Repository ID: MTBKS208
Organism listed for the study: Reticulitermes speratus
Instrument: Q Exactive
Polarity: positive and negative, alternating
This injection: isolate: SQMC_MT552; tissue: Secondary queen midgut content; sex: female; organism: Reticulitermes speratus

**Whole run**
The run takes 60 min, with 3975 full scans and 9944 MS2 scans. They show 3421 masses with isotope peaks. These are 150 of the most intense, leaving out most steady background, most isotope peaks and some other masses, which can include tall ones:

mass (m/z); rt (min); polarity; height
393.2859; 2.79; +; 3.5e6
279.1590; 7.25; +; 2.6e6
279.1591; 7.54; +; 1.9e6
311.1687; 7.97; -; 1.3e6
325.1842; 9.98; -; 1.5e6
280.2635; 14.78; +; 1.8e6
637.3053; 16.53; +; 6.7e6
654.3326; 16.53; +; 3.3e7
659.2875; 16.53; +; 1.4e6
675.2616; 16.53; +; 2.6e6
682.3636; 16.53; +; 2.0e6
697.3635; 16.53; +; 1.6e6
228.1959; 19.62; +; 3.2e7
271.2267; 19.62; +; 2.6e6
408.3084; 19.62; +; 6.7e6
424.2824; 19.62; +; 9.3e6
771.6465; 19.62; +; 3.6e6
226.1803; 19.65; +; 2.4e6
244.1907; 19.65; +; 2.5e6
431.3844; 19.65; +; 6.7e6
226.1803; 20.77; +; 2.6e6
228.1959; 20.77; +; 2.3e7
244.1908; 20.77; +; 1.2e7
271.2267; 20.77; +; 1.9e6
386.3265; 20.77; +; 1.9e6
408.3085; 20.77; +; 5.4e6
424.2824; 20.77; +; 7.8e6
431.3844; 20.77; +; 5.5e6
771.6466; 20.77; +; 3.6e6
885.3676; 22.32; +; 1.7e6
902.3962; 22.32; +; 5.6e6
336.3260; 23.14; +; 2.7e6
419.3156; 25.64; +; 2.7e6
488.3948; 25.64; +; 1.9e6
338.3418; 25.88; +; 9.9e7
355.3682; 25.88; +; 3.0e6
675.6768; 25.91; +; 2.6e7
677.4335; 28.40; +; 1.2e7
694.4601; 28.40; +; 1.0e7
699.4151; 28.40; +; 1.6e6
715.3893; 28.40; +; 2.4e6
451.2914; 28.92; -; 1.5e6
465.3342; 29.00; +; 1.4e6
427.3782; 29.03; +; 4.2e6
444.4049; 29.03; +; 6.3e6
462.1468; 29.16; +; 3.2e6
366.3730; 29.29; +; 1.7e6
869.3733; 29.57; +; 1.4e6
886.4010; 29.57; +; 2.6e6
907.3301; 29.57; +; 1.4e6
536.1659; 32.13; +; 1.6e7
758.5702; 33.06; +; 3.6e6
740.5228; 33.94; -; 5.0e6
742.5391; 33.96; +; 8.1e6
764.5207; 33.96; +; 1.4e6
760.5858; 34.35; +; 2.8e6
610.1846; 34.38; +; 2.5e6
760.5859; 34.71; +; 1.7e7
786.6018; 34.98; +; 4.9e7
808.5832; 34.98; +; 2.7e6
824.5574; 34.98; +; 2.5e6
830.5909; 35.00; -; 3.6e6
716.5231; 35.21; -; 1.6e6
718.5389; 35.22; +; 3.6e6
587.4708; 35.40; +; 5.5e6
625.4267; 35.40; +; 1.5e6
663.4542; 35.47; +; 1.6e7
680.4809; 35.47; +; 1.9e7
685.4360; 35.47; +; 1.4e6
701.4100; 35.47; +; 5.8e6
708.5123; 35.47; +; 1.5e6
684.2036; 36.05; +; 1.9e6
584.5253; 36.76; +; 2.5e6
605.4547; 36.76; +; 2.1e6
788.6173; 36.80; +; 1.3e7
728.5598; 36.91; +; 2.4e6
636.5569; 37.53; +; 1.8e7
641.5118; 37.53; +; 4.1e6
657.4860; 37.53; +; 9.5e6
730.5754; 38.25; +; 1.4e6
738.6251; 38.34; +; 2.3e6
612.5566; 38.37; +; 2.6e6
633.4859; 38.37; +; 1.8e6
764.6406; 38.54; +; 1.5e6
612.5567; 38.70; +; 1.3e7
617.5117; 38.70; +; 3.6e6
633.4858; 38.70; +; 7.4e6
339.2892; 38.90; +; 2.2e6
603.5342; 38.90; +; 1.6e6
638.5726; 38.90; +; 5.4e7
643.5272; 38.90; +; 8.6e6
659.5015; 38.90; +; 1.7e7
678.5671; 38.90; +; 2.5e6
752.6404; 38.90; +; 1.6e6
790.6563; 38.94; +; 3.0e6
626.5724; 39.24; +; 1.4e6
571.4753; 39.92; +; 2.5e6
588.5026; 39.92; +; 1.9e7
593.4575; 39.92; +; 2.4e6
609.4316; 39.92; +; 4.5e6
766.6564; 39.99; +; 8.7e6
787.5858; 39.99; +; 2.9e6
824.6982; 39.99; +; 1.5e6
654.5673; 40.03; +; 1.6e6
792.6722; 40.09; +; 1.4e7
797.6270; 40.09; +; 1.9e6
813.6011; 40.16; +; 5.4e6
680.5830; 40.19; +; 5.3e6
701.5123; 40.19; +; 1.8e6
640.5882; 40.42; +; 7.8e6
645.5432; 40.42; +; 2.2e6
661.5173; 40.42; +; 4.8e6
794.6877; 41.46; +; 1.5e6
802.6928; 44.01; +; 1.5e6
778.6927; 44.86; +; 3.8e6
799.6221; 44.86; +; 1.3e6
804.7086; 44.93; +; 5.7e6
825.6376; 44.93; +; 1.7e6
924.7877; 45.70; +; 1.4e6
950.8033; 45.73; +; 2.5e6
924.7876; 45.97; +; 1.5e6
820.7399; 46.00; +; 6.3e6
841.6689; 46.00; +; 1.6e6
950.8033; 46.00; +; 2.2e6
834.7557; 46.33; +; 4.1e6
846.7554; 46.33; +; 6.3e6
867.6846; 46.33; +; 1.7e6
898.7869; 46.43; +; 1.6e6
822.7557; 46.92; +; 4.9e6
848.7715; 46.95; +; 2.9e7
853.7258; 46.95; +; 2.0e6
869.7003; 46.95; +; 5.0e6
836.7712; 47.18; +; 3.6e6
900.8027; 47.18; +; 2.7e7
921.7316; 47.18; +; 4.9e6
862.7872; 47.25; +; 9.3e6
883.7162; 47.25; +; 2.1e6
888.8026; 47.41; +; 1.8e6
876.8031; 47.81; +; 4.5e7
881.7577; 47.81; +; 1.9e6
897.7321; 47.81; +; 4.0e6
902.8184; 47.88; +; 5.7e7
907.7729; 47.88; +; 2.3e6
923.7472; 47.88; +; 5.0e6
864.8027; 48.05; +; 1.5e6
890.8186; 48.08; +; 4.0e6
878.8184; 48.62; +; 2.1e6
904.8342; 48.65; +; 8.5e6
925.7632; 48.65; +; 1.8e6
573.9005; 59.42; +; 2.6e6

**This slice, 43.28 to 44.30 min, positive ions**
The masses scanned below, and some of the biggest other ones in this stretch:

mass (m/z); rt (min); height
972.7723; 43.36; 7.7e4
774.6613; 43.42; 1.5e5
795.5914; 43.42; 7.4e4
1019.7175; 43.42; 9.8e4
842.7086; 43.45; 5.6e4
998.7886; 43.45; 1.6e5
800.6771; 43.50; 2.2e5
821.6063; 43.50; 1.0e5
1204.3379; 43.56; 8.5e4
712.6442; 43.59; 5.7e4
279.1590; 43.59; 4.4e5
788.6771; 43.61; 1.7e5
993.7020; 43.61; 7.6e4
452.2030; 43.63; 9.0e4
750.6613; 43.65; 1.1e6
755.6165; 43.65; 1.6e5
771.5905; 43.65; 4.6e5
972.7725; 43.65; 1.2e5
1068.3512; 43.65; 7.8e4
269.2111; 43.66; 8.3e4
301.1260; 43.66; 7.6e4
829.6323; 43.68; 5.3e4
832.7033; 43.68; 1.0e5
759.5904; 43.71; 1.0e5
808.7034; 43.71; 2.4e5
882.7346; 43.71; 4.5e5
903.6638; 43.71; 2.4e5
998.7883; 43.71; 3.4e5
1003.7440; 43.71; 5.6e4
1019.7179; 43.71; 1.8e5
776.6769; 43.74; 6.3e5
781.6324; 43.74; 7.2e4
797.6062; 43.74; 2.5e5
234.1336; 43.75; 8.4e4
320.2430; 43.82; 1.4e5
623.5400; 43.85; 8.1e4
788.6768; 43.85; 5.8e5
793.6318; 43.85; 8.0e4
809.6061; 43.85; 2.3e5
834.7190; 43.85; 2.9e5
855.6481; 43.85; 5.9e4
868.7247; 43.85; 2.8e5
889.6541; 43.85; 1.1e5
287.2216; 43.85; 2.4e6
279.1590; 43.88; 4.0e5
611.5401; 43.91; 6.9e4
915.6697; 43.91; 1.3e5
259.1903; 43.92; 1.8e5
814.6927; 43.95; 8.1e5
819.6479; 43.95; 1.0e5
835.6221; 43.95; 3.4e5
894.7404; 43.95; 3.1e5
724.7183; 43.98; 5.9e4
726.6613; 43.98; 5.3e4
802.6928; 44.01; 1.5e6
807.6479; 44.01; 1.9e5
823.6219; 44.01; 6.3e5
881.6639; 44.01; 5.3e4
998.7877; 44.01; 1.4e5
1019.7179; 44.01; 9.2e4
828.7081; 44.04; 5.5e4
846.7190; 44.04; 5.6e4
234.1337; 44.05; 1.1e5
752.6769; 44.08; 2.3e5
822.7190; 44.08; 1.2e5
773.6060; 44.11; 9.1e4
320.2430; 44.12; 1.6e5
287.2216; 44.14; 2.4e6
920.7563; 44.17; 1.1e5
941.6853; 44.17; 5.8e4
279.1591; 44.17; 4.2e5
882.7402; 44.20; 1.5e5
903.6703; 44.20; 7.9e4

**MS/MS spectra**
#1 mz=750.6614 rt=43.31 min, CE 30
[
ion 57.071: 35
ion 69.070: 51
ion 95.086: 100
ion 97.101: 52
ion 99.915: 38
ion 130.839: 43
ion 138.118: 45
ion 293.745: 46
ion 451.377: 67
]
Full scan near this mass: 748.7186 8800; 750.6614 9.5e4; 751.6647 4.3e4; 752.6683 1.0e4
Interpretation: Tentative composition C46H88NO6+. This scan alone may not settle the call.

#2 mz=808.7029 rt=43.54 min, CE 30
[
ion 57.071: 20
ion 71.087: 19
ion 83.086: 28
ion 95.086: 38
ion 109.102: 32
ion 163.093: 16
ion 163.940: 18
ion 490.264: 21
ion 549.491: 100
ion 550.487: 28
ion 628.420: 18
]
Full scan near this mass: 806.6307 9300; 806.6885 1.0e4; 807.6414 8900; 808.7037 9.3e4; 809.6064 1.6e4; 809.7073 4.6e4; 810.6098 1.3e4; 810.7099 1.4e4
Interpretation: No confident formula. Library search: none.

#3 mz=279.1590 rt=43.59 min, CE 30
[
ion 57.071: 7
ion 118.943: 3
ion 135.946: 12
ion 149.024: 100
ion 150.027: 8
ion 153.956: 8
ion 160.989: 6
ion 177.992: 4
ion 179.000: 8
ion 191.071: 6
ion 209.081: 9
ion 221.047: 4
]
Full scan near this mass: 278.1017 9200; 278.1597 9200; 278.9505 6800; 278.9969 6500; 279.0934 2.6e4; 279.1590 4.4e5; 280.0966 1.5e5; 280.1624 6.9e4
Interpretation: C16H23O4+; most likely C16H22O4 as [M+H]+. No structure assigned. Class: Benzene and substituted derivatives.
Assigned peaks: 209.081: C11H13O4+ (C5H10 lost); 191.071: C11H11O3+ (C5H12O lost); 149.024: C8H5O3+ (C8H18O lost); 57.071: C4H9+

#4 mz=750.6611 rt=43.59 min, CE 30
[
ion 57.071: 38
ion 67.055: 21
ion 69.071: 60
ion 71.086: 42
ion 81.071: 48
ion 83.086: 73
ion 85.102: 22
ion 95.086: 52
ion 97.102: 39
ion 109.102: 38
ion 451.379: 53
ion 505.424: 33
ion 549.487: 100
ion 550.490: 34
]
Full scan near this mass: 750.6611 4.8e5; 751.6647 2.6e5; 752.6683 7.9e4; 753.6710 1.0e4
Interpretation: Lipid: TG 43:2 (C46H84O6, [M+NH4]+).
Assigned peaks: 451.379: C28H51O4+; 109.102: C8H13+; 97.102: C7H13+; 95.086: C7H11+; 85.102: C6H13+; 83.086: C6H11+; 81.071: C6H9+; 71.086: C5H11+; 69.071: C5H9+; 67.055: C5H7+; 57.071: C4H9+

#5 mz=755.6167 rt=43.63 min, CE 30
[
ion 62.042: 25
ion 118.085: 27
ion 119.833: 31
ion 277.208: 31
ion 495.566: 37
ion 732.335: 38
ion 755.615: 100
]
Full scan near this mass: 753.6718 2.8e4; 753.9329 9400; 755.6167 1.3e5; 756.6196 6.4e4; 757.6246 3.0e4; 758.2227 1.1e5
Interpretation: Comes out with scan 4, and the two masses fit one molecule, C46H84O6, as [M+NH4]+ there and [M+Na]+ here. So this ion is probably C46H84NaO6+.

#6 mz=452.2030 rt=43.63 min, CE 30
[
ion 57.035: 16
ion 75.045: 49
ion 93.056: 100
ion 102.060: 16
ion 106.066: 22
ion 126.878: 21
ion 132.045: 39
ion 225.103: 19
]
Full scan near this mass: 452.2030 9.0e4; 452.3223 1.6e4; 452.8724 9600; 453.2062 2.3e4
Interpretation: C21H30N3O8+; most likely C21H26N2O8 as [M+NH4]+. No structure assigned. Class: Benzene and substituted derivatives. This scan alone may not settle the call.
Structure candidates for C21H26N2O8 [M+NH4]+, most likely first: O=C(Nc1ccc(Cc2ccc(NC(=O)OCC(O)CO)cc2)cc1)OCC(O)CO (in silico), p=17%; O=C(Nc1ccc(Cc2ccc(NC(=O)OC(CO)CO)cc2)cc1)OC(CO)CO, p=5%; something else, p=78%
Assigned peaks: 225.103: C14H13N2O+; 132.045: C8H6NO+; 106.066: C7H8N+; 93.056: C3H9O3+; 75.045: C3H7O2+; 57.035: C3H5O+

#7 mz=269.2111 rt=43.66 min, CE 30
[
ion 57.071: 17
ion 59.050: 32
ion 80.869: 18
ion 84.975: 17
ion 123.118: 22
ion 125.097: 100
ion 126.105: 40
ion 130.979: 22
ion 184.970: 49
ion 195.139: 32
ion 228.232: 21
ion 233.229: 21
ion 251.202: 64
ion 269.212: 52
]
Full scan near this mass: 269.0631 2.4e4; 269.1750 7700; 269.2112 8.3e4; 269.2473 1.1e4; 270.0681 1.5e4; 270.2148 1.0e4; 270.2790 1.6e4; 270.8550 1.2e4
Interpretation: Tentatively 2,2,4-Trimethyl-1,3-pentadienol diisobutyrate, CC(C)C(=O)OCC(C)(C)C(OC(=O)C(C)C)C(C)C (C16H30O4, [M+H-H2O]+). This ion alone may not settle the call.
Assigned peaks: 269.212: C16H29O3+ precursor; 251.202: C16H27O2+ (H2O lost); 195.139: C12H19O2+ (C4H10O lost); 125.097: C8H13O+ (C8H16O2 lost); 123.118: C9H15+ (C7H14O3 lost); 59.050: C3H7O+; 57.071: C4H9+

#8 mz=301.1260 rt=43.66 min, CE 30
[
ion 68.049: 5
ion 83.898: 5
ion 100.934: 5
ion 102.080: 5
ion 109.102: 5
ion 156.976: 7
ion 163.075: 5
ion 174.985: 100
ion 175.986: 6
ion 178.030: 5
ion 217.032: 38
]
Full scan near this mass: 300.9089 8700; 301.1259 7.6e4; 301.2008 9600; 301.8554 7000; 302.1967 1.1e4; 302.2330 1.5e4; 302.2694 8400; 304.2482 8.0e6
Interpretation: Ranked ion formulas (unconfirmed): C12H22NaO7+ 0.32; C18H21O2S+ 0.30. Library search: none.

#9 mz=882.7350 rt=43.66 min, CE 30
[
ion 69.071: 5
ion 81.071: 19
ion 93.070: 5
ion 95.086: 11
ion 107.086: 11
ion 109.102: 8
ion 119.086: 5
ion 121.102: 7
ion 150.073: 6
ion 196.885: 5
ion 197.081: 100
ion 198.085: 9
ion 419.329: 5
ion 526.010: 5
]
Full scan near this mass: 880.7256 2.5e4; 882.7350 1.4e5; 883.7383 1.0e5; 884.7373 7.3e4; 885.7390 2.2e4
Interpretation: [M+NH4]+ of C59H92O4, probably Ubiquinol, COc1c(O)c(C)c(CC=C(C)CCC=C(C)CCC=C(C)CCC=C(C)CCC=C(C)CCC=C(C)CCC=C(C)CCC=C(C)CCC=C(C)CCC=C(C)C)c(O)c1OC.
Structure candidates for C59H92O4 [M+NH4]+, most likely first: Ubiquinol, COc1c(O)c(C)c(CC=C(C)CCC=C(C)CCC=C(C)CCC=C(C)CCC=C(C)CCC=C(C)CCC=C(C)CCC=C(C)CCC=C(C)CCC=C(C)C)c(O)c1OC, p=71%; something else, p=29%
Assigned peaks: 197.081: C10H13O4+; 121.102: C9H13+; 119.086: C9H11+; 109.102: C8H13+; 107.086: C8H11+; 95.086: C7H11+; 93.070: C7H9+; 81.071: C6H9+; 69.071: C5H9+

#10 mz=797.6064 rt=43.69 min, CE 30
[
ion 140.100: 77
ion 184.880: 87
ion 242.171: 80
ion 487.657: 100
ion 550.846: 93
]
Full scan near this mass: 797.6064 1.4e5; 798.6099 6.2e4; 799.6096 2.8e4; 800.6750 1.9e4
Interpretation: Tentative composition C48H86KO6+. This ion alone may not settle the call. Some main peaks are unassigned, so the spectrum may be mixed.

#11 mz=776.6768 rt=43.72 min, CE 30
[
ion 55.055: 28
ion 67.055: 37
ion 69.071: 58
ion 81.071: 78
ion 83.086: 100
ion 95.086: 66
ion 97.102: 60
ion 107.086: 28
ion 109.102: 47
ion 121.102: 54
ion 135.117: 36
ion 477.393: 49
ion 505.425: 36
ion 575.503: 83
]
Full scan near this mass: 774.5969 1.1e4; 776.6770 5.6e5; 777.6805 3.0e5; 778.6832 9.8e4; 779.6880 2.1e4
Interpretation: Appears at about the same time as scan 10, and the two masses fit one molecule, C48H86O6, as [M+K]+ there and [M+NH4]+ here. [M+NH4]+ of TG 45:3, C48H86O6 (rule-based lipid annotation).
Assigned peaks: 505.425: C32H57O4+; 135.117: C10H15+; 121.102: C9H13+; 109.102: C8H13+; 107.086: C8H11+; 97.102: C7H13+; 95.086: C7H11+; 83.086: C6H11+; 81.071: C6H9+; 69.071: C5H9+; 67.055: C5H7+; 55.055: C4H7+

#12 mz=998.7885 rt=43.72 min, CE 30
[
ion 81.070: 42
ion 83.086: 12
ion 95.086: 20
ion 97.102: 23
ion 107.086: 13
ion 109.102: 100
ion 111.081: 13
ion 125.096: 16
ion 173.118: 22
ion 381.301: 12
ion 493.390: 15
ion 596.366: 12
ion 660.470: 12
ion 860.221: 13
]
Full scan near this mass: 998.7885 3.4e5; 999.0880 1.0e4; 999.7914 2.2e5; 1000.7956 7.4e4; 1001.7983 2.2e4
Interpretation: No confident formula. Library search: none.

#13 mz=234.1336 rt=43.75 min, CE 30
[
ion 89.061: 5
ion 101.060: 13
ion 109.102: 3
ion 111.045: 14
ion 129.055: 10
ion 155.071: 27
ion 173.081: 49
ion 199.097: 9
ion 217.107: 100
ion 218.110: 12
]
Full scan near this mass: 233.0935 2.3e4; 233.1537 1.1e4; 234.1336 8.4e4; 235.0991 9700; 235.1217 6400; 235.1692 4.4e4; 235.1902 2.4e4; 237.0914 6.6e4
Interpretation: The ion is C10H20NO5+.
Assigned peaks: 217.107: C10H17O5+ (NH3 lost); 199.097: C10H15O4+ (H2O + NH3 lost); 173.081: C8H13O4+ (C2H7NO lost); 155.071: C8H11O3+; 129.055: C6H9O3+ (C4H11NO2 lost); 111.045: C6H7O2+; 101.060: C5H9O2+ (C5H11NO3 lost); 89.061: C4H9O2+ (C6H11NO3 lost)

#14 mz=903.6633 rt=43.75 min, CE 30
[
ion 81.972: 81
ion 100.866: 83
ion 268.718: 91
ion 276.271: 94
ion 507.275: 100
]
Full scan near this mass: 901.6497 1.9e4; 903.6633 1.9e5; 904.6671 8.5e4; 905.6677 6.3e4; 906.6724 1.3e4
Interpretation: Appears at about the same time as scan 9, and the two masses fit one molecule, C59H92O4, as [M+NH4]+ there and [M+K]+ here. The ion is then C59H92KO4+.

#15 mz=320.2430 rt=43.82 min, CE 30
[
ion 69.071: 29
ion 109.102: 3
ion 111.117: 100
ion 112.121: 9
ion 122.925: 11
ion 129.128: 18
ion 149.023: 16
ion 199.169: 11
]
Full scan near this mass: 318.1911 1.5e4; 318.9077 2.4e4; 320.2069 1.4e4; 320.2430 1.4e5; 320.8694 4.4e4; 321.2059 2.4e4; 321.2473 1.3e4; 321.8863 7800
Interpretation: C16H34NO5+; most likely C16H30O5 as [M+NH4]+. No structure assigned.
Assigned peaks: 199.169: C12H23O2+ (C4H11NO3 lost); 129.128: C8H17O+ (C8H17NO4 lost); 111.117: C8H15+; 69.071: C5H9+

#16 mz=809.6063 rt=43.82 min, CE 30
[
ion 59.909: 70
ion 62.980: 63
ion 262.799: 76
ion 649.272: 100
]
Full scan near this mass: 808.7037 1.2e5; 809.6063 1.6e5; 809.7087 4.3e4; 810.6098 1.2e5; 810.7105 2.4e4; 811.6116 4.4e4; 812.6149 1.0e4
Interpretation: The ion is C49H86KO6+. This ion alone may not settle the call. Some main peaks are unassigned, so the spectrum may be mixed.

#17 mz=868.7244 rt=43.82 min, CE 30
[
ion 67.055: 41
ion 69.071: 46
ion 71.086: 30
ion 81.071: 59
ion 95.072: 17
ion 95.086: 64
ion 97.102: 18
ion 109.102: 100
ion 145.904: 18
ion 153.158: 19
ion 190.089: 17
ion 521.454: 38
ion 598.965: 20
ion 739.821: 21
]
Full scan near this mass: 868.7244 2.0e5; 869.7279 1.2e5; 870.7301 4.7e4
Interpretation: No confident formula. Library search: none.

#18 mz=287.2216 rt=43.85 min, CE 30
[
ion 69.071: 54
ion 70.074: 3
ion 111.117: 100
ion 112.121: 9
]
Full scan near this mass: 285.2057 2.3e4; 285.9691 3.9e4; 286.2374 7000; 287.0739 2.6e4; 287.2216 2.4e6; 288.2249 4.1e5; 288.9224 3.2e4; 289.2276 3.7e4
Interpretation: Neutral formula C16H30O4 ([M+H]+); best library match 2,2,4-Trimethyl-1,3-pentadienol diisobutyrate, SMILES CC(C)C(=O)OCC(C)(C)C(OC(=O)C(C)C)C(C)C.
Assigned peaks: 111.117: C8H15+ (C8H16O4 lost); 69.071: C5H9+

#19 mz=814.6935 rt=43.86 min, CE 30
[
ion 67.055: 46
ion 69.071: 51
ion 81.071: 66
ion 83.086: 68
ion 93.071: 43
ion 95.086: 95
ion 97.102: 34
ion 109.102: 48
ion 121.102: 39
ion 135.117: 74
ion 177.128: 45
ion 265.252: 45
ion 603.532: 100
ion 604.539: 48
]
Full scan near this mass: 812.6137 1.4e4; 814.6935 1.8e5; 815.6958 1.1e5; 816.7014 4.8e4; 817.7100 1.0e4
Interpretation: No confident formula. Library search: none.

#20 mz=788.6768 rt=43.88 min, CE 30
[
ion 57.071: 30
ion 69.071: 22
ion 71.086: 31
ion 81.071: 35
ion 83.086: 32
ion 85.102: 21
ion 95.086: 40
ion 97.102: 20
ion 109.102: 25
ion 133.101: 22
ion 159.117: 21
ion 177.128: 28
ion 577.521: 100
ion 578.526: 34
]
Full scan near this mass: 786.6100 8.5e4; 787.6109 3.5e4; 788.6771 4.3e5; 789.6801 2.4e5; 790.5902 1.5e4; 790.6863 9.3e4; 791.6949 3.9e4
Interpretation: Comes out with scan 16, and the two masses fit one molecule, C49H86O6, as [M+K]+ there and [M+NH4]+ here. The ion is then C49H90NO6+.
Assigned peaks: 577.521: C37H69O4+; 177.128: C12H17O+; 159.117: C12H15+; 133.101: C10H13+; 109.102: C8H13+; 97.102: C7H13+; 95.086: C7H11+; 85.102: C6H13+; 83.086: C6H11+; 81.071: C6H9+; 71.086: C5H11+; 69.071: C5H9+; 57.071: C4H9+

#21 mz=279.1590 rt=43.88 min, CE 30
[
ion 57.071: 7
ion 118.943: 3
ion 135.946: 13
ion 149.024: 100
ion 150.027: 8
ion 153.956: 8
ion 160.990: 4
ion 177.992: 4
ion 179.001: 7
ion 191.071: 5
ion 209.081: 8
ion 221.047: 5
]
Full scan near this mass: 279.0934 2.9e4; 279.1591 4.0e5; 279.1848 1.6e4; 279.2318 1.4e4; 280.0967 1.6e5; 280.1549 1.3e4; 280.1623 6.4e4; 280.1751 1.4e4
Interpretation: C16H23O4+; most likely C16H22O4 as [M+H]+. No structure assigned.
Assigned peaks: 209.081: C11H13O4+ (C5H10 lost); 191.071: C11H11O3+ (C5H12O lost); 149.024: C8H5O3+ (C8H18O lost); 57.071: C4H9+

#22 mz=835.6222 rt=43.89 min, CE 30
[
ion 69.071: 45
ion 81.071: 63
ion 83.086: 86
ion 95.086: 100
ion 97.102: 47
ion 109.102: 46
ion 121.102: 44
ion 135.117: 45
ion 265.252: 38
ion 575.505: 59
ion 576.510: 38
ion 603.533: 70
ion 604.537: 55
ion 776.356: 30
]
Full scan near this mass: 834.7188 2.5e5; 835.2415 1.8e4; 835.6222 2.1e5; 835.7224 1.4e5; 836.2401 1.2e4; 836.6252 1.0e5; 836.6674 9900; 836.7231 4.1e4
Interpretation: No confident formula. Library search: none.

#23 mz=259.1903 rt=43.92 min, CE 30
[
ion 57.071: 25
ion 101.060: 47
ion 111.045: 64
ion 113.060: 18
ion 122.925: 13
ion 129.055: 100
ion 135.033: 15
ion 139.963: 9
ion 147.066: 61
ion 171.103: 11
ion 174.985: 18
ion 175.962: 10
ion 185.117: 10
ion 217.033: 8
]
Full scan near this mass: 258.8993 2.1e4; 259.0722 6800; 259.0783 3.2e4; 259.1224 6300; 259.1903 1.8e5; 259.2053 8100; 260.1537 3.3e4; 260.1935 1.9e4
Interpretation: C14H27O4+; most likely C14H26O4 as [M+H]+. No structure assigned. Class: Fatty Acyls.
Structure candidates for C14H26O4 [M+H]+, most likely first: Diisobutyl adipate, CC(C)COC(=O)CCCCC(=O)OCC(C)C, p=49%; dibutyladipate, CCCCOC(=O)CCCCC(=O)OCCCC, p=13%; something else, p=38%
Assigned peaks: 185.117: C10H17O3+ (C4H10O lost); 171.103: C9H15O3+ (C5H12O lost); 147.066: C6H11O4+ (C8H16 lost); 129.055: C6H9O3+ (C8H18O lost); 113.060: C6H9O2+ (C8H18O2 lost); 111.045: C6H7O2+; 101.060: C5H9O2+ (C9H18O2 lost); 57.071: C4H9+

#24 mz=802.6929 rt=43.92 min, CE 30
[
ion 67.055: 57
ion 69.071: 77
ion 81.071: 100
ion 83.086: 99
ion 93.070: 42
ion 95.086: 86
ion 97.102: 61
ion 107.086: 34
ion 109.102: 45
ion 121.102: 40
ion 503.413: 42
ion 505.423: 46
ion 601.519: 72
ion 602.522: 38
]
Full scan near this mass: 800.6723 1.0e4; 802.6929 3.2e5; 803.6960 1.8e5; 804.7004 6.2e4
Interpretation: C50H92NO6+; most likely C50H88O6 as [M+NH4]+. No structure assigned. Class: Glycerolipids.
Assigned peaks: 121.102: C9H13+; 109.102: C8H13+; 107.086: C8H11+; 97.102: C7H13+; 95.086: C7H11+; 93.070: C7H9+; 83.086: C6H11+; 81.071: C6H9+; 69.071: C5H9+; 67.055: C5H7+

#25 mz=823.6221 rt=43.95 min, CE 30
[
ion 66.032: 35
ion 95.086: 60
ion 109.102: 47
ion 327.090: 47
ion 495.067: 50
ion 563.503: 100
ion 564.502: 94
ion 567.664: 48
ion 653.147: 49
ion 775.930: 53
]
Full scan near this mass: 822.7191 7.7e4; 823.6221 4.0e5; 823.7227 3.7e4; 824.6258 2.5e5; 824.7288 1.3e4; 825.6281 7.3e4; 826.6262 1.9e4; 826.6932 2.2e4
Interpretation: Appears at about the same time as scan 24, and together they fit one molecule, C50H88O6, as [M+NH4]+ there and [M+K]+ here. The ion is then C50H88KO6+.

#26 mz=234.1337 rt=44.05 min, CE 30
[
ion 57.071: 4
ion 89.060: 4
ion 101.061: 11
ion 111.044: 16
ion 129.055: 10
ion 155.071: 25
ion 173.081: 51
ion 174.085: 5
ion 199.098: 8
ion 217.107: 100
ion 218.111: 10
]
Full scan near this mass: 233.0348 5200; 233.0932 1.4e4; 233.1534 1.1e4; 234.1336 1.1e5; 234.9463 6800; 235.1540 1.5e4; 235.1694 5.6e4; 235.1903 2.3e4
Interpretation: The ion is C10H20NO5+.
Assigned peaks: 217.107: C10H17O5+ (NH3 lost); 199.098: C10H15O4+ (H2O + NH3 lost); 173.081: C8H13O4+ (C2H7NO lost); 155.071: C8H11O3+; 129.055: C6H9O3+ (C4H11NO2 lost); 111.044: C6H7O2+; 101.061: C5H9O2+ (C5H11NO3 lost); 89.060: C4H9O2+ (C6H11NO3 lost); 57.071: C4H9+ (C6H11NO5 lost)

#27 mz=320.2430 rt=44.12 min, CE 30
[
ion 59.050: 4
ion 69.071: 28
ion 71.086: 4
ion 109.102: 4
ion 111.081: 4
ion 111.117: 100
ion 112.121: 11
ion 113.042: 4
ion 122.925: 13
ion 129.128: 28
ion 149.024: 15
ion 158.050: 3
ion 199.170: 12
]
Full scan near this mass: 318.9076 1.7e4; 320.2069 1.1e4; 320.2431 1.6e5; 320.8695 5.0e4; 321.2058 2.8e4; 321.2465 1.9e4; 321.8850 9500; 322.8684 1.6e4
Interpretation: C16H34NO5+; most likely C16H30O5 as [M+NH4]+. No structure assigned.
Assigned peaks: 199.170: C12H23O2+ (C4H11NO3 lost); 129.128: C8H17O+ (C8H17NO4 lost); 111.117: C8H15+; 109.102: C8H13+; 71.086: C5H11+; 69.071: C5H9+

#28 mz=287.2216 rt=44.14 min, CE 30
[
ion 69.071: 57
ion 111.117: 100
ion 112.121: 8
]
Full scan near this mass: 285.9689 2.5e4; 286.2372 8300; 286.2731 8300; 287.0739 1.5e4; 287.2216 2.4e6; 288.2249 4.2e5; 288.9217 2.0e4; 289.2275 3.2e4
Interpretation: Putatively 2,2,4-Trimethyl-1,3-pentadienol diisobutyrate (C16H30O4, [M+H]+): CC(C)C(=O)OCC(C)(C)C(OC(=O)C(C)C)C(C)C.
Assigned peaks: 111.117: C8H15+ (C8H16O4 lost); 69.071: C5H9+

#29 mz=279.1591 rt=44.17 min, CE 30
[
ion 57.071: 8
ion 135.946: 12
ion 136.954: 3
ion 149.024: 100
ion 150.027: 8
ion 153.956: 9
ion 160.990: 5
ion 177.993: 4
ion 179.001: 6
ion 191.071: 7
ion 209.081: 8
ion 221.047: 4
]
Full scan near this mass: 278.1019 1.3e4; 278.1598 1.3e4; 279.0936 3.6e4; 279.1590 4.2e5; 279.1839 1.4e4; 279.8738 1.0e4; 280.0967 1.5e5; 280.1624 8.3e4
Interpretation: C16H23O4+; most likely C16H22O4 as [M+H]+. No structure assigned.
Assigned peaks: 209.081: C11H13O4+ (C5H10 lost); 191.071: C11H11O3+ (C5H12O lost); 149.024: C8H5O3+ (C8H18O lost); 57.071: C4H9+

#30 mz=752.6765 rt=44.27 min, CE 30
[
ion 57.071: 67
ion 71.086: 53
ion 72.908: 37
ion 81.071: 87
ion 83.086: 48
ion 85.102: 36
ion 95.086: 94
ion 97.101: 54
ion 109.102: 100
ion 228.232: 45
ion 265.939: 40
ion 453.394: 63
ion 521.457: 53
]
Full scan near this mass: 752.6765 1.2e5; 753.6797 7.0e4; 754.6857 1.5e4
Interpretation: Tentative composition C46H90NO6+.
Assigned peaks: 521.457: C33H61O4+; 453.394: C28H53O4+; 228.232: C14H30NO+; 109.102: C8H13+; 97.101: C7H13+; 95.086: C7H11+; 85.102: C6H13+; 83.086: C6H11+; 81.071: C6H9+; 71.086: C5H11+; 57.071: C4H9+

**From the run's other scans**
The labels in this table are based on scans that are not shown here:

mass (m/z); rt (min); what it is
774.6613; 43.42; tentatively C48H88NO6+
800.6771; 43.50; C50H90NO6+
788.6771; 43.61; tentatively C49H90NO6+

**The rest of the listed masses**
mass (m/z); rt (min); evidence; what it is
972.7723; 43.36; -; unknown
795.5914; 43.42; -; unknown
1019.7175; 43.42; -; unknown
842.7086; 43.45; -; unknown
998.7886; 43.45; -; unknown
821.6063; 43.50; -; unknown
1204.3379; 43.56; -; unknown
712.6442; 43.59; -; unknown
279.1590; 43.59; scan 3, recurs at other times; probably C16H22O4 [M+H]+ (perhaps background, or a peak's tail)
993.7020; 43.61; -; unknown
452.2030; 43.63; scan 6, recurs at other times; probably C21H26N2O8 [M+NH4]+ (perhaps background, or a peak's tail)
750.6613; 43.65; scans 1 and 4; TG 43:2, C46H84O6 [M+NH4]+
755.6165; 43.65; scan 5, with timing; probably [M+Na]+ of the molecule that gives 750.6613 (TG 43:2)
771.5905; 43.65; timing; probably [M+K]+ of the molecule that gives 750.6613 (TG 43:2)
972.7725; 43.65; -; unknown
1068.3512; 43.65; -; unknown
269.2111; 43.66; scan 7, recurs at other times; tentatively 2,2,4-Trimethyl-1,3-pentadienol diisobutyrate, C16H30O4 [M+H-H2O]+, usually a lab contaminant (perhaps background, or a peak's tail)
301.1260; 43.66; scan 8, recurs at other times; unknown (perhaps background, or a peak's tail)
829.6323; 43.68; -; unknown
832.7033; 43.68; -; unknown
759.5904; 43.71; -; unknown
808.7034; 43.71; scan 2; unknown
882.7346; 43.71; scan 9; likely Ubiquinol, C59H92O4 [M+NH4]+
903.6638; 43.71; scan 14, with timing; probably [M+K]+ of the molecule that gives 882.7346 (likely Ubiquinol)
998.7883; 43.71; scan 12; unknown
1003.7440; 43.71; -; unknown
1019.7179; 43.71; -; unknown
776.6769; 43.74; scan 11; TG 45:3, C48H86O6 [M+NH4]+
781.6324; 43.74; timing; probably [M+Na]+ of the molecule that gives 776.6769 (TG 45:3)
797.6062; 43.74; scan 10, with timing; probably [M+K]+ of the molecule that gives 776.6769 (TG 45:3)
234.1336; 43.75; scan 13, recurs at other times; C10H20NO5+ (perhaps background, or a peak's tail)
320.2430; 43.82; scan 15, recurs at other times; probably C16H30O5 [M+NH4]+ (perhaps background, or a peak's tail)
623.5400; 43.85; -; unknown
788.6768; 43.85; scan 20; probably C49H86O6 [M+NH4]+
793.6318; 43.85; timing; probably [M+Na]+ of the molecule that gives 788.6768 (C49H86O6)
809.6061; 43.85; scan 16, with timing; probably [M+K]+ of the molecule that gives 788.6768 (C49H86O6)
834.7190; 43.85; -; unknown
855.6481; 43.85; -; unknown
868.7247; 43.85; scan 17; unknown
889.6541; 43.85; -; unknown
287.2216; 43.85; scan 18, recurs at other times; putatively 2,2,4-Trimethyl-1,3-pentadienol diisobutyrate, C16H30O4 [M+H]+, usually a lab contaminant (perhaps background, or a peak's tail)
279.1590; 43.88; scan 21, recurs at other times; probably C16H22O4 [M+H]+ (perhaps background, or a peak's tail)
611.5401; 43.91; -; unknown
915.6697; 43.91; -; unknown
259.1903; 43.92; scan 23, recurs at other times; probably C14H26O4 [M+H]+ (perhaps background, or a peak's tail)
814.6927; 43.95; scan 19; unknown
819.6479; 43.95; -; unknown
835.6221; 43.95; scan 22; unknown
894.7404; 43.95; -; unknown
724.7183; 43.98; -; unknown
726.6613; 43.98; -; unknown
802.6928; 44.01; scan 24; probably C50H88O6 [M+NH4]+
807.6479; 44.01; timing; probably [M+Na]+ of the molecule that gives 802.6928 (C50H88O6)
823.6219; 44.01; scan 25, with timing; probably [M+K]+ of the molecule that gives 802.6928 (C50H88O6)
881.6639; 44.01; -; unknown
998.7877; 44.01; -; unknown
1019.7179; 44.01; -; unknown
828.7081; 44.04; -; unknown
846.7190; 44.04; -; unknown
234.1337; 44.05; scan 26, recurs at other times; C10H20NO5+ (perhaps background, or a peak's tail)
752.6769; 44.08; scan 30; tentatively C46H90NO6+
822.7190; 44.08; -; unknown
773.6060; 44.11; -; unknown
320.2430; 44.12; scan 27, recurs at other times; probably C16H30O5 [M+NH4]+ (perhaps background, or a peak's tail)
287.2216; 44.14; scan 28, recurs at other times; putatively 2,2,4-Trimethyl-1,3-pentadienol diisobutyrate, C16H30O4 [M+H]+, usually a lab contaminant (perhaps background, or a peak's tail)
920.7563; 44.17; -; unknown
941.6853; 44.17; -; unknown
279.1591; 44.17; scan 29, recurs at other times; probably C16H22O4 [M+H]+ (perhaps background, or a peak's tail)
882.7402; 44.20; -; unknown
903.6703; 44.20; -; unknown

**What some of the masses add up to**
- At 43.65 min, 3 masses probably come from one molecule, TG 43:2 (C46H84O6): 750.6613 [M+NH4]+, 755.6165 [M+Na]+ and 771.5905 [M+K]+.
- At 43.71 min, 2 masses probably come from one molecule, likely Ubiquinol (C59H92O4): 882.7346 [M+NH4]+ and 903.6638 [M+K]+.
- At 43.74 min, 3 masses probably come from one molecule, TG 45:3 (C48H86O6): 776.6769 [M+NH4]+, 781.6324 [M+Na]+ and 797.6062 [M+K]+.
- At 43.85 min, 3 masses probably come from one molecule, C49H86O6: 788.6768 [M+NH4]+, 793.6318 [M+Na]+ and 809.6061 [M+K]+.
- At 44.01 min, 3 masses probably come from one molecule, C50H88O6: 802.6928 [M+NH4]+, 807.6479 [M+Na]+ and 823.6219 [M+K]+.